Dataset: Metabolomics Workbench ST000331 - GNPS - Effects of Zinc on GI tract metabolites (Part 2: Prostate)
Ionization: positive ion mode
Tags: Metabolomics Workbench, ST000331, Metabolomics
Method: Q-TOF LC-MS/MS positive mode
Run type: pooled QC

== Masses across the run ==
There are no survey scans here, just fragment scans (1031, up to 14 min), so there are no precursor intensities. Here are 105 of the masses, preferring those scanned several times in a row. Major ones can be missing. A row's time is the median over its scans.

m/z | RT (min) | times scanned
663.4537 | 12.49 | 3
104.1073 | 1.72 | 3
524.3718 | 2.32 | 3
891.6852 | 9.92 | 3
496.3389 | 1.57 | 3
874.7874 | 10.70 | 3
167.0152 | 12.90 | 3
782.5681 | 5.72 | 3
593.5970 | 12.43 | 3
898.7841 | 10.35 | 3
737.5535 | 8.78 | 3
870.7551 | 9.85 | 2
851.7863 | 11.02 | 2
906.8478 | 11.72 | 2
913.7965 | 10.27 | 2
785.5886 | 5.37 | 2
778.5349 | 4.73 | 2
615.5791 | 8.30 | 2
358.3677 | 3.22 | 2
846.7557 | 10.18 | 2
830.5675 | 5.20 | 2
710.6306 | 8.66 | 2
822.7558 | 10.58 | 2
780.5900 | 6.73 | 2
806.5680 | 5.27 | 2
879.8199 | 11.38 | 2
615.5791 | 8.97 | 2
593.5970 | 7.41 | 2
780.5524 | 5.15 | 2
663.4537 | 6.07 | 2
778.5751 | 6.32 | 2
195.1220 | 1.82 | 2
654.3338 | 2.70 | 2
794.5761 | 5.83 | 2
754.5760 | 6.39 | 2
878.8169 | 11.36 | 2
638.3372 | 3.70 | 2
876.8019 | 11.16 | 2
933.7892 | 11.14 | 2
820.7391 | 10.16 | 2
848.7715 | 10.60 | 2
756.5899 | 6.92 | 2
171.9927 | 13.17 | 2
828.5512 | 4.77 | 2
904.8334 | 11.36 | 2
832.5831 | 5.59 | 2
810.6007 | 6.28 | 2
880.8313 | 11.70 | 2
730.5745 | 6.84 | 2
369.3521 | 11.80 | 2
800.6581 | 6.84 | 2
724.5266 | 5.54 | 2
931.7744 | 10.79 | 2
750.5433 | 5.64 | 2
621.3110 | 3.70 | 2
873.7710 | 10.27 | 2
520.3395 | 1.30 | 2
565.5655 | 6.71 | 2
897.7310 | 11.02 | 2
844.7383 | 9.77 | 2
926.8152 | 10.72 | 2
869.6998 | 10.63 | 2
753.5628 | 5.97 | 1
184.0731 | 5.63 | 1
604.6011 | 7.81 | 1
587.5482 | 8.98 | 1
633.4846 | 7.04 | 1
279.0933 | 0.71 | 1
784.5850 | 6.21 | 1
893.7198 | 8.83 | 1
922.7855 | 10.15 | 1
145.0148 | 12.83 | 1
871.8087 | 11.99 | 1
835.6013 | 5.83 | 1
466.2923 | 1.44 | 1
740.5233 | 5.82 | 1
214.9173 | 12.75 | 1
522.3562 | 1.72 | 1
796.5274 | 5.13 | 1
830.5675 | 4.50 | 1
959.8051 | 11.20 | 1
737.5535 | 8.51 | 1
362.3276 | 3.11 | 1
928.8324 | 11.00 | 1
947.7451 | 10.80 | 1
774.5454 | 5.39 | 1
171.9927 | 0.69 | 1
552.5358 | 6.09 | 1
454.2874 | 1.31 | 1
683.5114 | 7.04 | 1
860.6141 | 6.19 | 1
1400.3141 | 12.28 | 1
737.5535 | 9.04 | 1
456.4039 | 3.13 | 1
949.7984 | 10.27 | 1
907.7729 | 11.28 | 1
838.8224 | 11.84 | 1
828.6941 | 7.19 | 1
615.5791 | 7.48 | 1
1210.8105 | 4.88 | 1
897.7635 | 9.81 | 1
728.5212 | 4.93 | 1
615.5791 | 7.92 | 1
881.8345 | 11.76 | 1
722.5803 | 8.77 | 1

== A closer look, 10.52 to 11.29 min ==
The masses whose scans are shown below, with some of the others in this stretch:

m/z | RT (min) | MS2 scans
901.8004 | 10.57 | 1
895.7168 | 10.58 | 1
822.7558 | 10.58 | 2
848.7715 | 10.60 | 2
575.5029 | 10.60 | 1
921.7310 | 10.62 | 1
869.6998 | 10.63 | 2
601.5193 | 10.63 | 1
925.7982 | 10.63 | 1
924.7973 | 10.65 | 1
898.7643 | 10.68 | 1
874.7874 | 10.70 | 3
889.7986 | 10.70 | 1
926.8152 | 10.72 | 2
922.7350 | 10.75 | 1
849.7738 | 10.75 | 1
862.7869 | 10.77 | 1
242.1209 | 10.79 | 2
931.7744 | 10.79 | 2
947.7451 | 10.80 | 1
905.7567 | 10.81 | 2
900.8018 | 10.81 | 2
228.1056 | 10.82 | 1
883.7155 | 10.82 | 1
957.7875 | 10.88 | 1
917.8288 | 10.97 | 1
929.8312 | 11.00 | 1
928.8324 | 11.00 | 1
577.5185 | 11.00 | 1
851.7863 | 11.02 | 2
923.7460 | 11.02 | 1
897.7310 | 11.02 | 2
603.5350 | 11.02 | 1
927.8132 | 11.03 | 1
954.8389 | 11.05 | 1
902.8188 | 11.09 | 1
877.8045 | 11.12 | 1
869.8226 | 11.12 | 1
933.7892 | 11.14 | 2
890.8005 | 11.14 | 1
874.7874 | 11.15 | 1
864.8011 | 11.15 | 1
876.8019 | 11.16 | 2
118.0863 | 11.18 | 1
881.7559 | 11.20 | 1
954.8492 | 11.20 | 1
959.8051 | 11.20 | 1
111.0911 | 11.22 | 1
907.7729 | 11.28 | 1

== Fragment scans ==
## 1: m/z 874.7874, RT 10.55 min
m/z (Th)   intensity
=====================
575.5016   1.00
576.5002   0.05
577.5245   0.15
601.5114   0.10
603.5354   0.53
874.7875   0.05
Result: triacylglycerol; TG 52:3; C55H100O6; [M+NH4]+.
Annotated peaks: 874.7875 C55H104NO6+ precursor | 603.5354 C39H71O4+ | 576.5002 C36H66NO4+

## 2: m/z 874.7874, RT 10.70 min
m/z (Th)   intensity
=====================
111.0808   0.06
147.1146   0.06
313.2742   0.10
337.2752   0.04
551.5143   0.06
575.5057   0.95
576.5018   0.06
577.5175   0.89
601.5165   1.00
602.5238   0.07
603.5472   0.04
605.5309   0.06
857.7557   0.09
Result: triacylglycerol; TG 52:3; C55H100O6; [M+NH4]+.
Annotated peaks: 577.5175 C37H69O4+ | 313.2742 C19H37O3+ | 111.0808 C7H11O+

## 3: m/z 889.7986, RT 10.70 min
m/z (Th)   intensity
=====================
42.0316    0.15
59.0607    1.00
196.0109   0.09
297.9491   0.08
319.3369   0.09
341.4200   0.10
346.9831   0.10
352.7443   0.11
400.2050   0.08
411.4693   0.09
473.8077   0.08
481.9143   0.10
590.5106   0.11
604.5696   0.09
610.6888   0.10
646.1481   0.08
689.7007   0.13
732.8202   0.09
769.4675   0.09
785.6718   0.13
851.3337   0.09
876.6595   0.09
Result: Composition C55H105N2O6+; not identified further. This ion alone may not settle the call.
Annotated peaks: 319.3369 C23H43+ | 59.0607 C2H7N2+

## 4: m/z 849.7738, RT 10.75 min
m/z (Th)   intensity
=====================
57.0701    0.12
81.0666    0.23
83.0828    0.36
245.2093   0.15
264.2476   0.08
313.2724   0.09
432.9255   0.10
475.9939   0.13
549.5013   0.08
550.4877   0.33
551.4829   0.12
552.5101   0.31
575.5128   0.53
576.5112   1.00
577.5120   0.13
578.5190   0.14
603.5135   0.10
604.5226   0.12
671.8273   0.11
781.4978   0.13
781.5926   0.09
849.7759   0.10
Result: Tentative composition C53H102NO6+. What was isolated is the M+1 isotope of that ion.

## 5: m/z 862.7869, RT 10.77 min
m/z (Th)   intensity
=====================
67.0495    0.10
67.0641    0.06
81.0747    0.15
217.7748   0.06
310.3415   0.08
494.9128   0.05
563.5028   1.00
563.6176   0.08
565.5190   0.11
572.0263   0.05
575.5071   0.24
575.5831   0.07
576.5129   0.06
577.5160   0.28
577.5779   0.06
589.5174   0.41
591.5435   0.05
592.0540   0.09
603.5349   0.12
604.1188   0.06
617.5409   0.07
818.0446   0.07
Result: [M+NH4]+ of TG 51:2, C54H100O6 (rule-based lipid annotation).
Annotated peaks: 603.5349 C39H71O4+ | 589.5174 C38H69O4+ | 565.5190 C36H69O4+ | 563.5028 C36H67O4+

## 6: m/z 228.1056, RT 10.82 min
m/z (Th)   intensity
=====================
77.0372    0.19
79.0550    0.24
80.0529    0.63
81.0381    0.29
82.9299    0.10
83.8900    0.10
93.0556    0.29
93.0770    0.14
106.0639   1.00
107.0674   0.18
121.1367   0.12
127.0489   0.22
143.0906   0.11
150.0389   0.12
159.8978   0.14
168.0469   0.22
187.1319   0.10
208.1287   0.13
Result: Tentative composition C11H18NO2S+. This spectrum alone may not be enough to confirm it. Much of the strong signal is not assigned to this ion.

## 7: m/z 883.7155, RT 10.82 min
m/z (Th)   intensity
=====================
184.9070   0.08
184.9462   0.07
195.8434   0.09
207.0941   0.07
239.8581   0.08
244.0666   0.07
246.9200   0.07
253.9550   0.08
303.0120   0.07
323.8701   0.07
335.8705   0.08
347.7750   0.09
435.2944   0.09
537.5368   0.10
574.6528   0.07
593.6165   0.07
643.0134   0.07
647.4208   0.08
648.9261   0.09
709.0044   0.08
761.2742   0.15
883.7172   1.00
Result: Appears at about the same time as scan 5, and together they fit one molecule, C54H100O6, as [M+NH4]+ there and [M+K]+ here. That would make the ion C54H100KO6+.

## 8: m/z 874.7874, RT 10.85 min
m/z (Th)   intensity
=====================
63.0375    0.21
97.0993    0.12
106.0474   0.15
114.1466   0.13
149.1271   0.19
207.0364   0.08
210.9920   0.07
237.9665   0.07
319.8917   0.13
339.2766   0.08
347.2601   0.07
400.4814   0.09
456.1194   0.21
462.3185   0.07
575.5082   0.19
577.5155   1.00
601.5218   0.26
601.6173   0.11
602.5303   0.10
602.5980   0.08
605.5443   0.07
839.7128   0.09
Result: Composition C55H104NO6+; not identified further.

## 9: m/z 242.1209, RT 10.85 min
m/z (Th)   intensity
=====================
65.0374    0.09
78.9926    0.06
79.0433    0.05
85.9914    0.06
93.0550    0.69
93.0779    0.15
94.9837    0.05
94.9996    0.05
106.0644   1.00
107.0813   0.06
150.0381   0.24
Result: Not annotated.

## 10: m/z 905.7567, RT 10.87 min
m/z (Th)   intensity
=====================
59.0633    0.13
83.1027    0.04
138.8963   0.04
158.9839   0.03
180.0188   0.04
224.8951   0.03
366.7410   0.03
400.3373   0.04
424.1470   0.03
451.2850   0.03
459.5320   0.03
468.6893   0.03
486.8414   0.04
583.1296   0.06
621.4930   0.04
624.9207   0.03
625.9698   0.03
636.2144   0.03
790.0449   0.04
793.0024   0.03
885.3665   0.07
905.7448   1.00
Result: Tentative composition C57H102NaO6+. This ion alone may not settle the call.

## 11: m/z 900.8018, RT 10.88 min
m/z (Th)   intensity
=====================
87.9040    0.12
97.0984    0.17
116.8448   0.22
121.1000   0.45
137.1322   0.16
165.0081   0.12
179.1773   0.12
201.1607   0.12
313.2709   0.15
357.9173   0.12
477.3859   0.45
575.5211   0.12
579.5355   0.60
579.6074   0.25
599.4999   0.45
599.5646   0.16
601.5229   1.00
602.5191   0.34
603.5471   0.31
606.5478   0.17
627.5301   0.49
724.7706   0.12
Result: Tentative composition C57H106NO6+.

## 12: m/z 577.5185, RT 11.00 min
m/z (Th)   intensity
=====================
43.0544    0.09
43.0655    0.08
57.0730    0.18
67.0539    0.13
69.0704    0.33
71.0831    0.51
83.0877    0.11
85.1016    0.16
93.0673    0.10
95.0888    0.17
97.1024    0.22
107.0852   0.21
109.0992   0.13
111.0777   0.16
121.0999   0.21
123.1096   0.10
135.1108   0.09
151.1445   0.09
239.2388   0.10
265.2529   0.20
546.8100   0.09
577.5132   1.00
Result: Not annotated.

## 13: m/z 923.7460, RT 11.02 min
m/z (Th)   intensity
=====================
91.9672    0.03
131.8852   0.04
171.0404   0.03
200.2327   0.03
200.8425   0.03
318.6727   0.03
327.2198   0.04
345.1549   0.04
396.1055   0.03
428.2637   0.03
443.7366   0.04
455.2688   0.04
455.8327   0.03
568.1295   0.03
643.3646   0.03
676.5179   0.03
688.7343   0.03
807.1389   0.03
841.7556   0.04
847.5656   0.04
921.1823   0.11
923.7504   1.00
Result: Tentative composition C57H104KO6+. This ion alone may not settle the call.

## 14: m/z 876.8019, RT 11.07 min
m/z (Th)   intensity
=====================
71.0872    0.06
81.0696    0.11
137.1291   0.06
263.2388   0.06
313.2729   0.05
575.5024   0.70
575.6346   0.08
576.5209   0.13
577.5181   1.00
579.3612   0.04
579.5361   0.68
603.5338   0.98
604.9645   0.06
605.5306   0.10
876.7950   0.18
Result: [M+NH4]+ of TG 52:2, C55H102O6 (rule-based lipid annotation).
Annotated peaks: 876.7950 C55H106NO6+ precursor | 603.5338 C39H71O4+ | 579.5361 C37H71O4+ | 577.5181 C37H69O4+ | 576.5209 C33H70NO6+ | 575.5024 C37H67O4+ | 313.2729 C19H37O3+ | 81.0696 C6H9+

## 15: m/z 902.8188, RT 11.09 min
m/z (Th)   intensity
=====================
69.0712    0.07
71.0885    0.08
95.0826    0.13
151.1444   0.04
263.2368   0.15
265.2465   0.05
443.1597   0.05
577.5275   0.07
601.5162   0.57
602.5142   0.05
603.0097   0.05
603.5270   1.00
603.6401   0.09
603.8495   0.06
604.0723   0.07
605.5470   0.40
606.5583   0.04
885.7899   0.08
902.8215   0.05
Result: Composition C57H108NO6+; not identified further.

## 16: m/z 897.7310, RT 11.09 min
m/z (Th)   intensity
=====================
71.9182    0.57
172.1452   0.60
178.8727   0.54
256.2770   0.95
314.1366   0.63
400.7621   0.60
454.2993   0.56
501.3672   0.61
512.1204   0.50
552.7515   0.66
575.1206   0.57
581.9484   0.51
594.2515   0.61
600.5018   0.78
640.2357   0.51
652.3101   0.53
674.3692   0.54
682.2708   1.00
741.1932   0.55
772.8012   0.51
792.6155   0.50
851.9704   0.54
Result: Tentative composition C55H102KO6+. This ion alone may not settle the call.

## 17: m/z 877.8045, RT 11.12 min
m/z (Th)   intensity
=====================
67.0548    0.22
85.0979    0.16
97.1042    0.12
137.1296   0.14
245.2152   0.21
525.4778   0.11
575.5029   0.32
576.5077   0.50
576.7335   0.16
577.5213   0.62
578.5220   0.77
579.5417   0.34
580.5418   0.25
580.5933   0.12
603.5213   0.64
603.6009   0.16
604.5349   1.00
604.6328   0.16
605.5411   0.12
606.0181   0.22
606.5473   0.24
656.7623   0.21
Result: Tentative composition C55H106NO6+. What was isolated is the M+1 isotope of that ion.

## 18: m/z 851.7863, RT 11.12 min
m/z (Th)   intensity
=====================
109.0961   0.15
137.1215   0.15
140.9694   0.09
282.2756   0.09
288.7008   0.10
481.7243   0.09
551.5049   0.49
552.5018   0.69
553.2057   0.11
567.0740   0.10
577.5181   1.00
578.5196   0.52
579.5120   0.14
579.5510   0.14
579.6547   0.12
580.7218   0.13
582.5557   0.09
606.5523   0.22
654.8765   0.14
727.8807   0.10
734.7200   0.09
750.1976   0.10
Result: Tentative composition C57H103O4+.

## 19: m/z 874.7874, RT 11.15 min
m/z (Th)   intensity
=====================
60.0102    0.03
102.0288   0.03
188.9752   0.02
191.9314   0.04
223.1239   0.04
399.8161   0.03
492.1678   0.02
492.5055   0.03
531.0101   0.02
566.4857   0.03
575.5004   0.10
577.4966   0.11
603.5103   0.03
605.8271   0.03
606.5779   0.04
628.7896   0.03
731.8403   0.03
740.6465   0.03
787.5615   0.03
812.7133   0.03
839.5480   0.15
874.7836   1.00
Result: Tentative composition C55H104NO6+.

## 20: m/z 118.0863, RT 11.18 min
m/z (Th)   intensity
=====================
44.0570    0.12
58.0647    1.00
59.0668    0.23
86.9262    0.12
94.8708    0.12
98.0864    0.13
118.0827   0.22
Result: Tentative composition C5H12NO2+.
Annotated peaks: 58.0647 C3H8N+ (C2H4O2 lost)

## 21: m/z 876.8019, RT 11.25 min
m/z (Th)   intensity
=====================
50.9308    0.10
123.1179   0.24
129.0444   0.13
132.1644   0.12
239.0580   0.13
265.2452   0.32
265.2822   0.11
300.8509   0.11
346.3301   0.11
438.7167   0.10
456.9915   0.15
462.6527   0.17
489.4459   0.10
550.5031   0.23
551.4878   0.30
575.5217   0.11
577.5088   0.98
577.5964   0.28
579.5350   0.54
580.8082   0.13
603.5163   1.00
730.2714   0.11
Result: Tentative composition C55H106NO6+.

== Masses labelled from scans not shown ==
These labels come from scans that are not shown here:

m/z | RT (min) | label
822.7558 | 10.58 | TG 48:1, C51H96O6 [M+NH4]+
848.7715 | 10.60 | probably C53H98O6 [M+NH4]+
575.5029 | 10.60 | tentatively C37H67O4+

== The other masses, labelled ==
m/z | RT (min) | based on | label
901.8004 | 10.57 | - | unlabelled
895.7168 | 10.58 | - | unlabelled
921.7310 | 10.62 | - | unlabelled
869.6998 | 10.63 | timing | probably [M+K]+ of the molecule that gives 848.7715 (C53H98O6)
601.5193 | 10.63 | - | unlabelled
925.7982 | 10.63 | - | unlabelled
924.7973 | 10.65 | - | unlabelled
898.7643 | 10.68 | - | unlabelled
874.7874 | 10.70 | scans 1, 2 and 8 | TG 52:3, C55H100O6 [M+NH4]+
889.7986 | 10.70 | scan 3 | probably C55H105N2O6+
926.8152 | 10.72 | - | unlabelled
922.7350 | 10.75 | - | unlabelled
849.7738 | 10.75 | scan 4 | perhaps an isotope peak of C53H102NO6+
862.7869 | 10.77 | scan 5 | TG 51:2, C54H100O6 [M+NH4]+
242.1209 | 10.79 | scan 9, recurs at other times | unlabelled (perhaps background, or a peak's tail)
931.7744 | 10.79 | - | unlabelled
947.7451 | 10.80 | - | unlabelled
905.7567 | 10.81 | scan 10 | tentatively C57H102NaO6+
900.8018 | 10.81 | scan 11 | tentatively C57H106NO6+
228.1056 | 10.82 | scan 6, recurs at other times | tentatively C11H18NO2S+ (the spectrum may be mixed) (perhaps background, or a peak's tail)
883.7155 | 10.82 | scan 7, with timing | probably [M+K]+ of the molecule that gives 862.7869 (TG 51:2)
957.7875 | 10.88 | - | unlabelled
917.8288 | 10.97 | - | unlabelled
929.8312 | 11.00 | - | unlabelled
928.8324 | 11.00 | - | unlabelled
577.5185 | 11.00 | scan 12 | unlabelled
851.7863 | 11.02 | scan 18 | tentatively C57H103O4+
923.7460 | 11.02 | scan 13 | tentatively C57H104KO6+
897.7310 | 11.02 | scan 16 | tentatively C55H102KO6+
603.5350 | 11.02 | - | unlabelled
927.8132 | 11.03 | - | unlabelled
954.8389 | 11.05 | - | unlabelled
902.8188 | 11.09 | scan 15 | probably C57H108NO6+
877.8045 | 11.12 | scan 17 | perhaps an isotope peak of C55H106NO6+
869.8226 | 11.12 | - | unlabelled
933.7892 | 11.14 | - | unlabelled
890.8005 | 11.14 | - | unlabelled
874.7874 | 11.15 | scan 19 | tentatively C55H104NO6+
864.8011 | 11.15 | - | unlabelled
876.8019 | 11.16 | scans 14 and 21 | TG 52:2, C55H102O6 [M+NH4]+
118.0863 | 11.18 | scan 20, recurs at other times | tentatively C5H12NO2+ (perhaps background, or a peak's tail)
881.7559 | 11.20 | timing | probably [M+Na]+ of the molecule that gives 876.8019 (TG 52:2)
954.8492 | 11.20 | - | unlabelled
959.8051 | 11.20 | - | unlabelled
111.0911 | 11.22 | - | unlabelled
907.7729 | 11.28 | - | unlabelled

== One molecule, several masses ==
- At 10.60 min, 2 masses probably come from one molecule, C53H98O6: 848.7715 [M+NH4]+ and 869.6998 [M+K]+.
- At 10.77 min, 2 masses probably come from one molecule, TG 51:2 (C54H100O6): 862.7869 [M+NH4]+ and 883.7155 [M+K]+.
- At 11.16 min, 2 masses probably come from one molecule, TG 52:2 (C55H102O6): 876.8019 [M+NH4]+ and 881.7559 [M+Na]+.